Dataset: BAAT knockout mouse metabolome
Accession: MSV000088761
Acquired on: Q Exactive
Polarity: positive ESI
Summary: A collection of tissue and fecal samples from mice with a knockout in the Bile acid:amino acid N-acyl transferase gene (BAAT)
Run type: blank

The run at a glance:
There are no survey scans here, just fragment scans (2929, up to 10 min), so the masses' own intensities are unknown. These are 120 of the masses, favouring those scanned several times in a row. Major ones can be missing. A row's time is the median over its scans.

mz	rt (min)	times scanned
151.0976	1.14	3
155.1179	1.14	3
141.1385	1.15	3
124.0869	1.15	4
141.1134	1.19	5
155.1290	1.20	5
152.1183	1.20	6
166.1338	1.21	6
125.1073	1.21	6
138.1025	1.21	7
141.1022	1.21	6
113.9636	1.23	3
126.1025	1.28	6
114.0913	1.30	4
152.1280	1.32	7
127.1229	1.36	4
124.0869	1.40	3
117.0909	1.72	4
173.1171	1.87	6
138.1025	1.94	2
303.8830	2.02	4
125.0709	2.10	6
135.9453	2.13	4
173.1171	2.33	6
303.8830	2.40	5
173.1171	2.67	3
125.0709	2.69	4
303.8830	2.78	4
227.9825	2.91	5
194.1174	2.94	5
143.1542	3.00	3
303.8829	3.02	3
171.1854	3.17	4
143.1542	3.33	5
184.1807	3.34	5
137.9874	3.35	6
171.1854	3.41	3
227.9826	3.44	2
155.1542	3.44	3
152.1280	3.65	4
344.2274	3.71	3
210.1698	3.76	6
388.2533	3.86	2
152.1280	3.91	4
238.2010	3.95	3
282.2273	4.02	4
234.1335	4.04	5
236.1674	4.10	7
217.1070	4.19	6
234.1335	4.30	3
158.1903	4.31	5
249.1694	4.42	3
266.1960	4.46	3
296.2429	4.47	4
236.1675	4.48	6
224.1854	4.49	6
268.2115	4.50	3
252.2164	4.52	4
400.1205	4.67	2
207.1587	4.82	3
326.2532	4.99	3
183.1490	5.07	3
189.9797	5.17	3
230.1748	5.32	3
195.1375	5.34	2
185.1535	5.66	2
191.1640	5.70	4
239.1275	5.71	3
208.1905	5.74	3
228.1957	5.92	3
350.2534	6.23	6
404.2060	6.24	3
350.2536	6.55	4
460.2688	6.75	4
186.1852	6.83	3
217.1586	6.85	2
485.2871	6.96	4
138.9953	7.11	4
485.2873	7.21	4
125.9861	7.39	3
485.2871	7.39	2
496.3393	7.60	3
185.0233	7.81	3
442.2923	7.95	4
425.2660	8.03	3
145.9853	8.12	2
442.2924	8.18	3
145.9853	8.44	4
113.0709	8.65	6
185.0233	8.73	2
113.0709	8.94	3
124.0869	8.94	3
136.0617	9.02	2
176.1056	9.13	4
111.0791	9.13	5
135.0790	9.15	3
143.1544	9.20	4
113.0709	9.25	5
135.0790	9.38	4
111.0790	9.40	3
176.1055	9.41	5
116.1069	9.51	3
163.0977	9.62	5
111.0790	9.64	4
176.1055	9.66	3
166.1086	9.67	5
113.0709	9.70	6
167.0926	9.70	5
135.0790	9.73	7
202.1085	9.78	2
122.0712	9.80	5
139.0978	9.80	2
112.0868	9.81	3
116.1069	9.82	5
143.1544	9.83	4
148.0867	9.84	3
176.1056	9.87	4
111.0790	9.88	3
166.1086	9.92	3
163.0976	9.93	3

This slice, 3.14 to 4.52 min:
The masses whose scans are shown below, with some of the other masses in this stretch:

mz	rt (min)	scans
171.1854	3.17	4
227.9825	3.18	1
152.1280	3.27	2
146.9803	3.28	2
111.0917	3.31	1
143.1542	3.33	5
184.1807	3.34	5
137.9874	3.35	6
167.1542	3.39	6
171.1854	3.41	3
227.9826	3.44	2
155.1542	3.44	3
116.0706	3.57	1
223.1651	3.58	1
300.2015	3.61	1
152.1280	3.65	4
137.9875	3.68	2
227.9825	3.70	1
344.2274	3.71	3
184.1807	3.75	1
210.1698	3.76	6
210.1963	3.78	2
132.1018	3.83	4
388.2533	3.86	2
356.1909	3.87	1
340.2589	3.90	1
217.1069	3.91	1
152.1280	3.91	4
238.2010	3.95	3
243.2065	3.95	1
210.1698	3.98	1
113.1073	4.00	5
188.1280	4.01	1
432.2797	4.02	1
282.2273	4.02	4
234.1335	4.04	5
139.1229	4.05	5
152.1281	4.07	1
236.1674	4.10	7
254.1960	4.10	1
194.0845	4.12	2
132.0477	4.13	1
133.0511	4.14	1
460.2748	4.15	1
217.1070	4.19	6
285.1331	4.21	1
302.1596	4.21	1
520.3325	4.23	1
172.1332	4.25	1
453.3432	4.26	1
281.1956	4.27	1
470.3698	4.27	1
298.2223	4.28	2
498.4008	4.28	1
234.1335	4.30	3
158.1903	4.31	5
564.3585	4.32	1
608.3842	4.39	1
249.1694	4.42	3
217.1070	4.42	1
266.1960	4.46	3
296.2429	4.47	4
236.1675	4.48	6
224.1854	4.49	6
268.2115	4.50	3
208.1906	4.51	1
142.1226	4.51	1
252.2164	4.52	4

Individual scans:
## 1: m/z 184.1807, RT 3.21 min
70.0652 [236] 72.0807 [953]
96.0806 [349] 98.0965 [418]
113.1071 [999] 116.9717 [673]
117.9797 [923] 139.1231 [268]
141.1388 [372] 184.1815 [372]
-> Ion C10H22N3+, likely [M+H]+ of C10H21N3; structure open. Confidence 0.75.
Assigned peaks:
- 70.0652 C4H8N+
- 72.0807 C4H10N+
- 96.0806 C6H10N+ (loss of C4H12N2)
- 98.0965 C6H12N+ (loss of C4H10N2)
- 113.1071 C6H13N2+ (loss of C4H9N)
- 139.1231 C8H15N2+ (loss of C2H7N)
- 141.1388 C8H17N2+ (loss of C2H5N)
- 184.1815 precursor

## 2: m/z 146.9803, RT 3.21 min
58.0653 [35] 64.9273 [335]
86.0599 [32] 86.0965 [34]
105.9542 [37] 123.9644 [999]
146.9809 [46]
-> Reads as inorganic or metal-containing ion. Confidence 0.80.

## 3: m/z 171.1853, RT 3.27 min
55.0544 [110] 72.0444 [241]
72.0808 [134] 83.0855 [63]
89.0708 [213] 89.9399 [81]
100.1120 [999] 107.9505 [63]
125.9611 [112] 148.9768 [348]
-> Ion C10H23N2+, likely [M+H]+ of C10H22N2; structure open. Confidence 0.82.
Assigned peaks:
- 55.0544 C4H7+
- 72.0808 C4H10N+ (loss of C6H13N)
- 83.0855 C6H11+ (loss of C4H12N2)
- 100.1120 C6H14N+ (loss of C4H9N)

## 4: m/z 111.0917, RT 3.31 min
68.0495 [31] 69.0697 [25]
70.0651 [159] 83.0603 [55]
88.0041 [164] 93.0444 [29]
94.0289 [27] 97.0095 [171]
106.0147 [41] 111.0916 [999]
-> The ion is C6H11N2+.

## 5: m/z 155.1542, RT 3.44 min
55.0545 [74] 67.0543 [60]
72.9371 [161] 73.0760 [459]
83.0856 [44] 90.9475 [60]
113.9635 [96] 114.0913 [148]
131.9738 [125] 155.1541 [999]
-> The ion is C9H19N2+. Confidence 0.99.
Assigned peaks:
- 55.0545 C4H7+
- 67.0543 C5H7+ (loss of C4H12N2)
- 73.0760 C3H9N2+ (loss of C6H10)
- 83.0856 C6H11+ (loss of C3H8N2)
- 155.1541 precursor

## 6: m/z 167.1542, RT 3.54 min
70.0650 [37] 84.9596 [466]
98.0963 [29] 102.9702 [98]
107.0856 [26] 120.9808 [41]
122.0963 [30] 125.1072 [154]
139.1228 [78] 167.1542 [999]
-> Ion formula probably C10H19N2+.

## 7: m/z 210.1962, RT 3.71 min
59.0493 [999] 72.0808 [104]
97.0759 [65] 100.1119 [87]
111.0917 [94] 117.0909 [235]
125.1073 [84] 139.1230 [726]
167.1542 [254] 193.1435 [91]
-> Ion formula probably C12H24N3+. Much of the strong signal is not assigned to this ion.

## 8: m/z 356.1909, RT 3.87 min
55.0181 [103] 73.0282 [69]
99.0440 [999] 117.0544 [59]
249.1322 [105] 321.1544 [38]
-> [M+NH4]+ of C14H26O9; best candidate, uncertain: O=C(O)CCOCCOCCOCCOCCOCCC(=O)O. Confidence 0.51. Class: Carboxylic acids and derivatives.
Assigned peaks:
- 55.0181 C3H3O+
- 73.0282 C3H5O2+
- 99.0440 C5H7O2+
- 117.0544 C5H9O3+
- 249.1322 C11H21O6+
Ranked candidates for C14H26O9 [M+NH4]+:
- O=C(O)CCOCCOCCOCCOCCOCCC(=O)O: 0.51
- none of these: 0.49

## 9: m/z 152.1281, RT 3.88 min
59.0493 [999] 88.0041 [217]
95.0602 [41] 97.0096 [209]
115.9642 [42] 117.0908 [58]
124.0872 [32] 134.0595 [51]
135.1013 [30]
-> Ion C6H18NO3+, likely [M+NH4]+ of C6H14O3; structure open. Confidence 0.93.
Assigned peaks:
- 59.0493 C3H7O+
- 117.0908 C6H13O2+ (loss of H2O + NH3)
Ranked candidates for C6H14O3 [M+NH4]+:
- poly(propylene glycol) macromolecule, CC(O)COC(C)CO: 0.12
- 1,1'-oxydi-2-propanol, CC(O)COCC(C)O: 0.12
- 2-(1-hydroxypropan-2-yloxy)propan-1-ol, CC(CO)OC(C)CO: 0.05
- none of these: 0.71

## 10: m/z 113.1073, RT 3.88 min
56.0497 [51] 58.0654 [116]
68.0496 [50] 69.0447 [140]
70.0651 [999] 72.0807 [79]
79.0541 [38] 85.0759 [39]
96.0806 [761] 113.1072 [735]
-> Ion C6H13N2+, likely [M+H]+ of C6H12N2; structure open. Confidence 0.97.
Assigned peaks:
- 56.0497 C3H6N+ (loss of C3H7N)
- 58.0654 C3H8N+ (loss of C3H5N)
- 68.0496 C4H6N+ (loss of C2H7N)
- 69.0447 C3H5N2+ (loss of C3H8)
- 70.0651 C4H8N+ (loss of C2H5N)
- 72.0807 C4H10N+ (loss of C2H3N)
- 96.0806 C6H10N+ (loss of NH3)
- 113.1072 precursor
Ranked candidates for C6H12N2 [M+H]+:
- 2,4,5-trimethyl-2,3-dihydro-1H-imidazole, CC1=C(C)NC(C)N1: 0.06
- 5,6-dimethyl-1,2,3,6-tetrahydropyrazine, CC1=NCCNC1C: 0.06
- none of these: 0.88

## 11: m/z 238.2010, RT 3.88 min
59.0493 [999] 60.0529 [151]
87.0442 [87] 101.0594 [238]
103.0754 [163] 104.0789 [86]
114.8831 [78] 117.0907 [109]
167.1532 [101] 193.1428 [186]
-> Ion C11H28NO4+, likely [M+NH4]+ of C11H24O4; structure open. Confidence 0.94.
Assigned peaks:
- 59.0493 C3H7O+
- 87.0442 C4H7O2+
- 101.0594 C5H9O2+
- 103.0754 C5H11O2+
- 117.0907 C6H13O2+
- 193.1428 C9H21O4+ (loss of C2H7N)
Ranked candidates for C11H24O4 [M+NH4]+:
- CCOC(C)OCC(C)OC(C)OCC: 0.08
- 1-[1-(1-ethoxypropan-2-yloxy)propan-2-yloxy]propan-2-ol, CCOCC(C)OCC(C)OCC(C)O: 0.04
- none of these: 0.88

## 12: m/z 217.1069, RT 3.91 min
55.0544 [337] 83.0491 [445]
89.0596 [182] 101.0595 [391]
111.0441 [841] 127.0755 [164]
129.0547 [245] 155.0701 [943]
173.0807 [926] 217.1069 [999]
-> The ion is C10H17O5+. Confidence 0.99.
Assigned peaks:
- 55.0544 C4H7+
- 83.0491 C5H7O+
- 89.0596 C4H9O2+
- 101.0595 C5H9O2+
- 111.0441 C6H7O2+
- 127.0755 C7H11O2+ (loss of C3H6O3)
- 129.0547 C6H9O3+ (loss of C4H8O2)
- 155.0701 C8H11O3+ (loss of C2H6O2)
- 173.0807 C8H13O4+ (loss of C2H4O)
- 217.1069 precursor

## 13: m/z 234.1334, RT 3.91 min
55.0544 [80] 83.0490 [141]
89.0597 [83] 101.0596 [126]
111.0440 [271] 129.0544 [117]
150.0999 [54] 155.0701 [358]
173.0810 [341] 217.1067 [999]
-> The ion is C10H20NO5+. Confidence 1.00.
Assigned peaks:
- 55.0544 C4H7+
- 83.0490 C5H7O+
- 89.0597 C4H9O2+
- 101.0596 C5H9O2+
- 111.0440 C6H7O2+
- 129.0544 C6H9O3+
- 155.0701 C8H11O3+
- 173.0810 C8H13O4+ (loss of C2H7NO)
- 217.1067 C10H17O5+ (loss of NH3)

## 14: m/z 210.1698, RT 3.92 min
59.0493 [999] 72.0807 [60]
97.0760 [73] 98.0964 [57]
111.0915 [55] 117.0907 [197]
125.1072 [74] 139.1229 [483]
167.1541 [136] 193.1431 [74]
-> Ion C9H24NO4+, likely [M+NH4]+ of C9H20O4; structure open. Confidence 0.94. Class: Organooxygen compounds.
Assigned peaks:
- 59.0493 C3H7O+
- 117.0907 C6H13O2+
- 193.1431 C9H21O4+ (loss of NH3)
Ranked candidates for C9H20O4 [M+NH4]+:
- 2-[2-(2-hydroxypropoxy)propoxy]propan-1-ol, CC(O)COC(C)COC(C)CO: 0.18
- 1-[2-(2-hydroxypropoxy)propoxy]propan-2-ol, CC(O)COCC(C)OCC(C)O: 0.05
- none of these: 0.77

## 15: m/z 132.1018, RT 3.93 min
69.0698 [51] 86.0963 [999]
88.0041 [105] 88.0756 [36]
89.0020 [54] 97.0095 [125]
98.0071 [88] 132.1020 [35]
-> The ion is C6H14NO2+. Possibly formed in the source. Confidence 1.00.
Assigned peaks:
- 69.0698 C5H9+ (loss of CH5NO2)
- 86.0963 C5H12N+ (loss of CH2O2)
- 132.1020 precursor

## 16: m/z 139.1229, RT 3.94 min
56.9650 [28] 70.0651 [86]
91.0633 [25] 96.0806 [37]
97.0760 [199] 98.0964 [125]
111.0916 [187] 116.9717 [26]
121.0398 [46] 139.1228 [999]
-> The ion is C8H15N2+. Confidence 0.98.
Assigned peaks:
- 70.0651 C4H8N+ (loss of C4H7N)
- 96.0806 C6H10N+ (loss of C2H5N)
- 97.0760 C5H9N2+ (loss of C3H6)
- 98.0964 C6H12N+ (loss of C2H3N)
- 111.0916 C6H11N2+ (loss of C2H4)
- 139.1228 precursor

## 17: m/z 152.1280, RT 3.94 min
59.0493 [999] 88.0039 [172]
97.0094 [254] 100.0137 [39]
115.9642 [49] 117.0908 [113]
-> Ion C6H18NO3+, likely [M+NH4]+ of C6H14O3; structure open. Confidence 0.92.
Assigned peaks:
- 59.0493 C3H7O+
- 117.0908 C6H13O2+ (loss of H2O + NH3)
Ranked candidates for C6H14O3 [M+NH4]+:
- poly(propylene glycol) macromolecule, CC(O)COC(C)CO: 0.12
- 1,1'-oxydi-2-propanol, CC(O)COCC(C)O: 0.12
- 2-(1-hydroxypropan-2-yloxy)propan-1-ol, CC(CO)OC(C)CO: 0.05
- none of these: 0.71

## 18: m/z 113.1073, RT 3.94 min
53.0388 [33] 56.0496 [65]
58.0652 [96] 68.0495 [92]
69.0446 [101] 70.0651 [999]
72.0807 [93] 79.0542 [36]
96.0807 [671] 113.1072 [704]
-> Ion C6H13N2+, likely [M+H]+ of C6H12N2; structure open. Confidence 0.97.
Assigned peaks:
- 56.0496 C3H6N+ (loss of C3H7N)
- 58.0652 C3H8N+ (loss of C3H5N)
- 68.0495 C4H6N+ (loss of C2H7N)
- 69.0446 C3H5N2+ (loss of C3H8)
- 70.0651 C4H8N+ (loss of C2H5N)
- 72.0807 C4H10N+ (loss of C2H3N)
- 96.0807 C6H10N+ (loss of NH3)
- 113.1072 precursor
Ranked candidates for C6H12N2 [M+H]+:
- 2,4,5-trimethyl-2,3-dihydro-1H-imidazole, CC1=C(C)NC(C)N1: 0.06
- 5,6-dimethyl-1,2,3,6-tetrahydropyrazine, CC1=NCCNC1C: 0.06
- none of these: 0.88

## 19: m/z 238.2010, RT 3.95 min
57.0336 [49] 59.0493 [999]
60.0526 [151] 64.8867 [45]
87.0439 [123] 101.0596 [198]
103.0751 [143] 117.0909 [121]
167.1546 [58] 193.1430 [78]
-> Ion C11H28NO4+, likely [M+NH4]+ of C11H24O4; structure open. Confidence 0.94. Class: Organooxygen compounds.
Assigned peaks:
- 57.0336 C3H5O+
- 59.0493 C3H7O+
- 87.0439 C4H7O2+
- 101.0596 C5H9O2+
- 103.0751 C5H11O2+
- 117.0909 C6H13O2+
- 193.1430 C9H21O4+ (loss of C2H7N)
Ranked candidates for C11H24O4 [M+NH4]+:
- CCOC(C)OCC(C)OC(C)OCC: 0.08
- 1-[1-(1-ethoxypropan-2-yloxy)propan-2-yloxy]propan-2-ol, CCOCC(C)OCC(C)OCC(C)O: 0.04
- none of these: 0.88

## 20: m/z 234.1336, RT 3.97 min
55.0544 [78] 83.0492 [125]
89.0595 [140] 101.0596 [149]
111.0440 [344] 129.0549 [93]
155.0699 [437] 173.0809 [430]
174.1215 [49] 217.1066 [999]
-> The ion is C10H20NO5+. Confidence 1.00.
Assigned peaks:
- 55.0544 C4H7+
- 83.0492 C5H7O+
- 89.0595 C4H9O2+
- 101.0596 C5H9O2+
- 111.0440 C6H7O2+
- 129.0549 C6H9O3+
- 155.0699 C8H11O3+
- 173.0809 C8H13O4+ (loss of C2H7NO)
- 217.1066 C10H17O5+ (loss of NH3)

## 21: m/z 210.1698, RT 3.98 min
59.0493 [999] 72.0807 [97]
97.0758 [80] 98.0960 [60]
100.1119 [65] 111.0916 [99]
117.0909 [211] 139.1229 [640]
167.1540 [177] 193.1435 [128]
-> Ion C9H24NO4+, likely [M+NH4]+ of C9H20O4; structure open. Confidence 0.94.
Assigned peaks:
- 59.0493 C3H7O+
- 117.0909 C6H13O2+
- 193.1435 C9H21O4+ (loss of NH3)
Ranked candidates for C9H20O4 [M+NH4]+:
- 2-[2-(2-hydroxypropoxy)propoxy]propan-1-ol, CC(O)COC(C)COC(C)CO: 0.18
- 1-[2-(2-hydroxypropoxy)propoxy]propan-2-ol, CC(O)COCC(C)OCC(C)O: 0.05
- none of these: 0.77

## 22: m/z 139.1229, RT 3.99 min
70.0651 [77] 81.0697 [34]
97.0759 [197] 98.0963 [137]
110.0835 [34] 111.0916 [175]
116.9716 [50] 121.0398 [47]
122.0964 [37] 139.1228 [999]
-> The ion is C8H15N2+. Confidence 0.98.
Assigned peaks:
- 70.0651 C4H8N+ (loss of C4H7N)
- 81.0697 C6H9+ (loss of C2H6N2)
- 97.0759 C5H9N2+ (loss of C3H6)
- 98.0963 C6H12N+ (loss of C2H3N)
- 111.0916 C6H11N2+ (loss of C2H4)
- 122.0964 C8H12N+ (loss of NH3)
- 139.1228 precursor

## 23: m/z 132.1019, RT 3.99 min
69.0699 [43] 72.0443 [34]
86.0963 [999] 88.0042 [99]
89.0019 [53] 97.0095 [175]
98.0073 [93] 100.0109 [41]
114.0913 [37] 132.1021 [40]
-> Ion C6H14NO2+, likely [M+H]+ of C6H13NO2; structure open. Confidence 0.98. Class: Carboxylic acids and derivatives.
Assigned peaks:
- 69.0699 C5H9+ (loss of CH5NO2)
- 86.0963 C5H12N+ (loss of CH2O2)
- 132.1021 precursor
Ranked candidates for C6H13NO2 [M+H]+:
- Leucine, CC(C)CC(N)C(=O)O: 0.13
- Isoleucine, CCC(C)C(N)C(=O)O: 0.06
- Norleucine, CCCCC(N)C(=O)O: 0.04
- none of these: 0.77

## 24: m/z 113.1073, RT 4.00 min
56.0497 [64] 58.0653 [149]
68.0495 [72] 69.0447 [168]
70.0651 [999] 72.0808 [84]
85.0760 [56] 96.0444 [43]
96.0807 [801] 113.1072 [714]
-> Ion C6H13N2+, likely [M+H]+ of C6H12N2; structure open. Confidence 0.97.
Assigned peaks:
- 56.0497 C3H6N+ (loss of C3H7N)
- 58.0653 C3H8N+ (loss of C3H5N)
- 68.0495 C4H6N+ (loss of C2H7N)
- 69.0447 C3H5N2+ (loss of C3H8)
- 70.0651 C4H8N+ (loss of C2H5N)
- 72.0808 C4H10N+ (loss of C2H3N)
- 85.0760 C4H9N2+ (loss of C2H4)
- 96.0807 C6H10N+ (loss of NH3)
- 113.1072 precursor
Ranked candidates for C6H12N2 [M+H]+:
- 2,4,5-trimethyl-2,3-dihydro-1H-imidazole, CC1=C(C)NC(C)N1: 0.06
- 5,6-dimethyl-1,2,3,6-tetrahydropyrazine, CC1=NCCNC1C: 0.06
- none of these: 0.88

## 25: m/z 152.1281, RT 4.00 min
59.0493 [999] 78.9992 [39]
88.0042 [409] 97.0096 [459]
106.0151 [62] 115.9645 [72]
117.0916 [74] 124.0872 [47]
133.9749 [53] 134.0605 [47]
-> Ion C6H18NO3+, likely [M+NH4]+ of C6H14O3; structure open. Confidence 0.91.
Assigned peaks:
- 59.0493 C3H7O+
- 117.0916 C6H13O2+ (loss of H2O + NH3)
Ranked candidates for C6H14O3 [M+NH4]+:
- poly(propylene glycol) macromolecule, CC(O)COC(C)CO: 0.12
- 1,1'-oxydi-2-propanol, CC(O)COCC(C)O: 0.12
- 2-(1-hydroxypropan-2-yloxy)propan-1-ol, CC(CO)OC(C)CO: 0.05
- none of these: 0.71

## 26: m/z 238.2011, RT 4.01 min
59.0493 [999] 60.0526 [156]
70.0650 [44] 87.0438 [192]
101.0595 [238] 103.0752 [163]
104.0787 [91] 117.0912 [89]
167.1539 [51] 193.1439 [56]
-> Ion C11H28NO4+, likely [M+NH4]+ of C11H24O4; structure open. Confidence 0.93. Class: Organooxygen compounds.
Assigned peaks:
- 59.0493 C3H7O+
- 87.0438 C4H7O2+
- 101.0595 C5H9O2+
- 103.0752 C5H11O2+
- 117.0912 C6H13O2+
- 193.1439 C9H21O4+ (loss of C2H7N)
Ranked candidates for C11H24O4 [M+NH4]+:
- CCOC(C)OCC(C)OC(C)OCC: 0.08
- 1-[1-(1-ethoxypropan-2-yloxy)propan-2-yloxy]propan-2-ol, CCOCC(C)OCC(C)OCC(C)O: 0.04
- none of these: 0.88

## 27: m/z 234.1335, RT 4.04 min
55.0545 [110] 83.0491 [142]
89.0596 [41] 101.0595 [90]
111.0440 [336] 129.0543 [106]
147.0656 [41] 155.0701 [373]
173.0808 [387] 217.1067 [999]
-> The ion is C10H20NO5+. Confidence 1.00.
Assigned peaks:
- 55.0545 C4H7+
- 83.0491 C5H7O+
- 89.0596 C4H9O2+
- 101.0595 C5H9O2+
- 111.0440 C6H7O2+
- 129.0543 C6H9O3+
- 147.0656 C6H11O4+ (loss of C4H9NO)
- 155.0701 C8H11O3+
- 173.0808 C8H13O4+ (loss of C2H7NO)
- 217.1067 C10H17O5+ (loss of NH3)

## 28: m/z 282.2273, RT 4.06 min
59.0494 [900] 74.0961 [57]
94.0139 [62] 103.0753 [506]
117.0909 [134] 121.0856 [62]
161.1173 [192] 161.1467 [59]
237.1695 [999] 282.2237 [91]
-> Ion formula probably C13H32NO5+. Confidence 0.70. Class: Organooxygen compounds.
Assigned peaks:
- 59.0494 C3H7O+
- 103.0753 C5H11O2+
- 117.0909 C6H13O2+
- 121.0856 C5H13O3+
- 237.1695 C11H25O5+ (loss of C2H7N)

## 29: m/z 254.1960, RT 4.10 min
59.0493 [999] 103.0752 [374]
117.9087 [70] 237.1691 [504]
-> Ion formula probably C11H28NO5+. Confidence 0.89.
Assigned peaks:
- 59.0493 C3H7O+
- 103.0752 C5H11O2+
- 237.1691 C11H25O5+ (loss of NH3)

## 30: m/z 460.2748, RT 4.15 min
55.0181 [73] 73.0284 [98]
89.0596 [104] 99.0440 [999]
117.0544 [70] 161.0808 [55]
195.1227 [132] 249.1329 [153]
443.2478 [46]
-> Ion C19H42NO11+, likely [M+NH4]+ of C19H38O11; structure open. Confidence 0.98.
Assigned peaks:
- 55.0181 C3H3O+
- 73.0284 C3H5O2+
- 89.0596 C4H9O2+
- 99.0440 C5H7O2+
- 117.0544 C5H9O3+
- 161.0808 C7H13O4+
- 195.1227 C8H19O5+
- 249.1329 C11H21O6+
- 443.2478 C19H39O11+ (loss of NH3)
Ranked candidates for C19H38O11 [M+NH4]+:
- O=C(O)CCOCCOCCOCCOCCOCCOCCOCCOCCO: 0.20
- O=C(CCOCCOCCOCCOCCO)OCCOCCOCCOCCO (in silico): 0.15
- none of these: 0.65

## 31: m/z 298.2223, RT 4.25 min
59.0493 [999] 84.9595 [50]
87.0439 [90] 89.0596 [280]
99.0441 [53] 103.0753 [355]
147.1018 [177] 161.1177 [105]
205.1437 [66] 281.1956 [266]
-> Ion C13H32NO6+, likely [M+NH4]+ of C13H28O6; structure open. Confidence 0.98.
Assigned peaks:
- 59.0493 C3H7O+
- 87.0439 C4H7O2+
- 89.0596 C4H9O2+
- 99.0441 C5H7O2+
- 103.0753 C5H11O2+
- 147.1018 C7H15O3+
- 161.1177 C8H17O3+
- 205.1437 C10H21O4+
- 281.1956 C13H29O6+ (loss of NH3)
Ranked candidates for C13H28O6 [M+NH4]+:
- COCCOCCCOCCOCCOCCOC (in silico): 0.09
- OCCCOCCCOCCCOCCOCCO (in silico): 0.03
- none of these: 0.88

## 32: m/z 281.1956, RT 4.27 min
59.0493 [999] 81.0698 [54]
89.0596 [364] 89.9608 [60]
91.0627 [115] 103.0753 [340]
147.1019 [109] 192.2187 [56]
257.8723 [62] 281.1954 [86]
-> Elutes with scan 31, and together they fit one molecule, C13H28O6, as [M+NH4]+ there and [M+H]+ here. That would make the ion C13H29O6+.
Assigned peaks:
- 59.0493 C3H7O+
- 81.0698 C6H9+
- 89.0596 C4H9O2+
- 103.0753 C5H11O2+
- 147.1019 C7H15O3+
- 281.1954 precursor

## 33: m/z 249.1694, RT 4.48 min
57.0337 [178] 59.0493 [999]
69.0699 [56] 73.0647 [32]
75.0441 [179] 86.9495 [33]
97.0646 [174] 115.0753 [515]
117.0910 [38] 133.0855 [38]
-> Ion C12H25O5+, likely [M+H]+ of C12H24O5; structure open. Confidence 0.98. Class: Organooxygen compounds.
Assigned peaks:
- 57.0337 C3H5O+
- 59.0493 C3H7O+
- 69.0699 C5H9+
- 75.0441 C3H7O2+
- 97.0646 C6H9O+
- 115.0753 C6H11O2+

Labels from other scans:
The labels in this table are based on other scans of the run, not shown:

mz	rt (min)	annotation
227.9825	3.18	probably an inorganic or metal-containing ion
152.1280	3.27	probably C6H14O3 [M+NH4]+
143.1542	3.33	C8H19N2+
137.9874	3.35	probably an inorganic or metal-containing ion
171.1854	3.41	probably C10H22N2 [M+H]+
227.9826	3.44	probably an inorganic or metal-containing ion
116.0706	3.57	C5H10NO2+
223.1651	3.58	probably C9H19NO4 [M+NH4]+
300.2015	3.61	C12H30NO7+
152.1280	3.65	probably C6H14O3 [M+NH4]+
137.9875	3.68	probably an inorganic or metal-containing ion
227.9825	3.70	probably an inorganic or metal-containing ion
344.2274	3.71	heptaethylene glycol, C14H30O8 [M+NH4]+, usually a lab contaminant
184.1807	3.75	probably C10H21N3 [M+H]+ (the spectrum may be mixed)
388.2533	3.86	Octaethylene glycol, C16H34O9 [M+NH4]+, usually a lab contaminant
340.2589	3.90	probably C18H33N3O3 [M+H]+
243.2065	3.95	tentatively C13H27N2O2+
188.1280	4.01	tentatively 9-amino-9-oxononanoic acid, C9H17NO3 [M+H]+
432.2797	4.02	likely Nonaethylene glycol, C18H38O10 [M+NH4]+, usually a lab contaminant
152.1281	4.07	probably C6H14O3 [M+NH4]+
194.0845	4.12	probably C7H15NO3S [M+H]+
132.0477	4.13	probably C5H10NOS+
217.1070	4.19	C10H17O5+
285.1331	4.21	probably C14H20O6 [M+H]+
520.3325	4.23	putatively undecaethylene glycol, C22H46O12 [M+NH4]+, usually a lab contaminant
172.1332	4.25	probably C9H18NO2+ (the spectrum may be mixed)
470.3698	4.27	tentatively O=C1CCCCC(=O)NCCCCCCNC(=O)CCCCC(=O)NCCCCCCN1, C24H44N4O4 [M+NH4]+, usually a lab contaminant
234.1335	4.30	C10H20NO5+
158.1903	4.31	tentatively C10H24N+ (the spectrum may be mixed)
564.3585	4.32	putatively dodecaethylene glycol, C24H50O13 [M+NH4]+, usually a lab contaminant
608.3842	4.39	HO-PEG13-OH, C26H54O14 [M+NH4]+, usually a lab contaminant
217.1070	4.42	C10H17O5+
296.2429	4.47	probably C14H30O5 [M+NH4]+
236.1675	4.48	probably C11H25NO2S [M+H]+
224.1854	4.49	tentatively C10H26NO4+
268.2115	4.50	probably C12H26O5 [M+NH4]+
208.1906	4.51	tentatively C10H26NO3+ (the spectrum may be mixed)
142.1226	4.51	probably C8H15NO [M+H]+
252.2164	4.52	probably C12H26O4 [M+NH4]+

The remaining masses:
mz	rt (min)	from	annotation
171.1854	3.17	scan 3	probably C10H22N2 [M+H]+
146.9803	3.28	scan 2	probably an inorganic or metal-containing ion
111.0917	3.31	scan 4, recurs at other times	probably C6H11N2+ (perhaps background, or a peak's tail)
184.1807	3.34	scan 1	probably C10H21N3 [M+H]+
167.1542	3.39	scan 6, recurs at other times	tentatively C10H19N2+ (perhaps background, or a peak's tail)
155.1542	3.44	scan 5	C9H19N2+
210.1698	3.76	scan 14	probably C9H20O4 [M+NH4]+
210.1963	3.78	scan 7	tentatively C12H24N3+ (the spectrum may be mixed)
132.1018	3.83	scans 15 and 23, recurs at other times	probably C6H13NO2 [M+H]+ (perhaps background, or a peak's tail)
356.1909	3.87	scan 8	tentatively O=C(O)CCOCCOCCOCCOCCOCCC(=O)O, C14H26O9 [M+NH4]+, usually a lab contaminant
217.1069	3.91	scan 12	C10H17O5+
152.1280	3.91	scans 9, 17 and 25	probably C6H14O3 [M+NH4]+
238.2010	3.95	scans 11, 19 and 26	probably C11H24O4 [M+NH4]+
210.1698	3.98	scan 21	probably C9H20O4 [M+NH4]+
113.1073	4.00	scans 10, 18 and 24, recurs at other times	probably C6H12N2 [M+H]+ (perhaps background, or a peak's tail)
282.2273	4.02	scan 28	tentatively C13H32NO5+
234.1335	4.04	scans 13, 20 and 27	C10H20NO5+
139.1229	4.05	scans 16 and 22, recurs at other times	C8H15N2+ (perhaps background, or a peak's tail)
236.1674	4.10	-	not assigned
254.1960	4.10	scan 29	tentatively C11H28NO5+
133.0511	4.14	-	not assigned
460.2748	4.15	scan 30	probably C19H38O11 [M+NH4]+
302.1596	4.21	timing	probably [M+NH4]+ of the molecule that gives 285.1331 (C14H20O6)
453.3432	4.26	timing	probably [M+H]+ of the molecule that gives 470.3698 (tentatively O=C1CCCCC(=O)NCCCCCCNC(=O)CCCCC(=O)NCCCCCCN1), usually a lab contaminant
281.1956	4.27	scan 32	probably C13H28O6 [M+H]+
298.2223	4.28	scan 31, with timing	probably [M+NH4]+ of the molecule that gives 281.1956 (C13H28O6)
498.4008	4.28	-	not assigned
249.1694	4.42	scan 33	probably C12H24O5 [M+H]+
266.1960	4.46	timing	probably [M+NH4]+ of the molecule that gives 249.1694 (C12H24O5)

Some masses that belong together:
- At 4.21 min, 2 masses probably come from one molecule, C14H20O6: 285.1331 [M+H]+ and 302.1596 [M+NH4]+.
- At 4.27 min, 2 masses probably come from one molecule, C13H28O6: 281.1956 [M+H]+ and 298.2223 [M+NH4]+.
- At 4.27 min, 2 masses probably come from one molecule, tentatively O=C1CCCCC(=O)NCCCCCCNC(=O)CCCCC(=O)NCCCCCCN1 (C24H44N4O4), usually a lab contaminant: 470.3698 [M+NH4]+ and 453.3432 [M+H]+.
- At 4.42 min, 2 masses probably come from one molecule, C12H24O5: 249.1694 [M+H]+ and 266.1960 [M+NH4]+.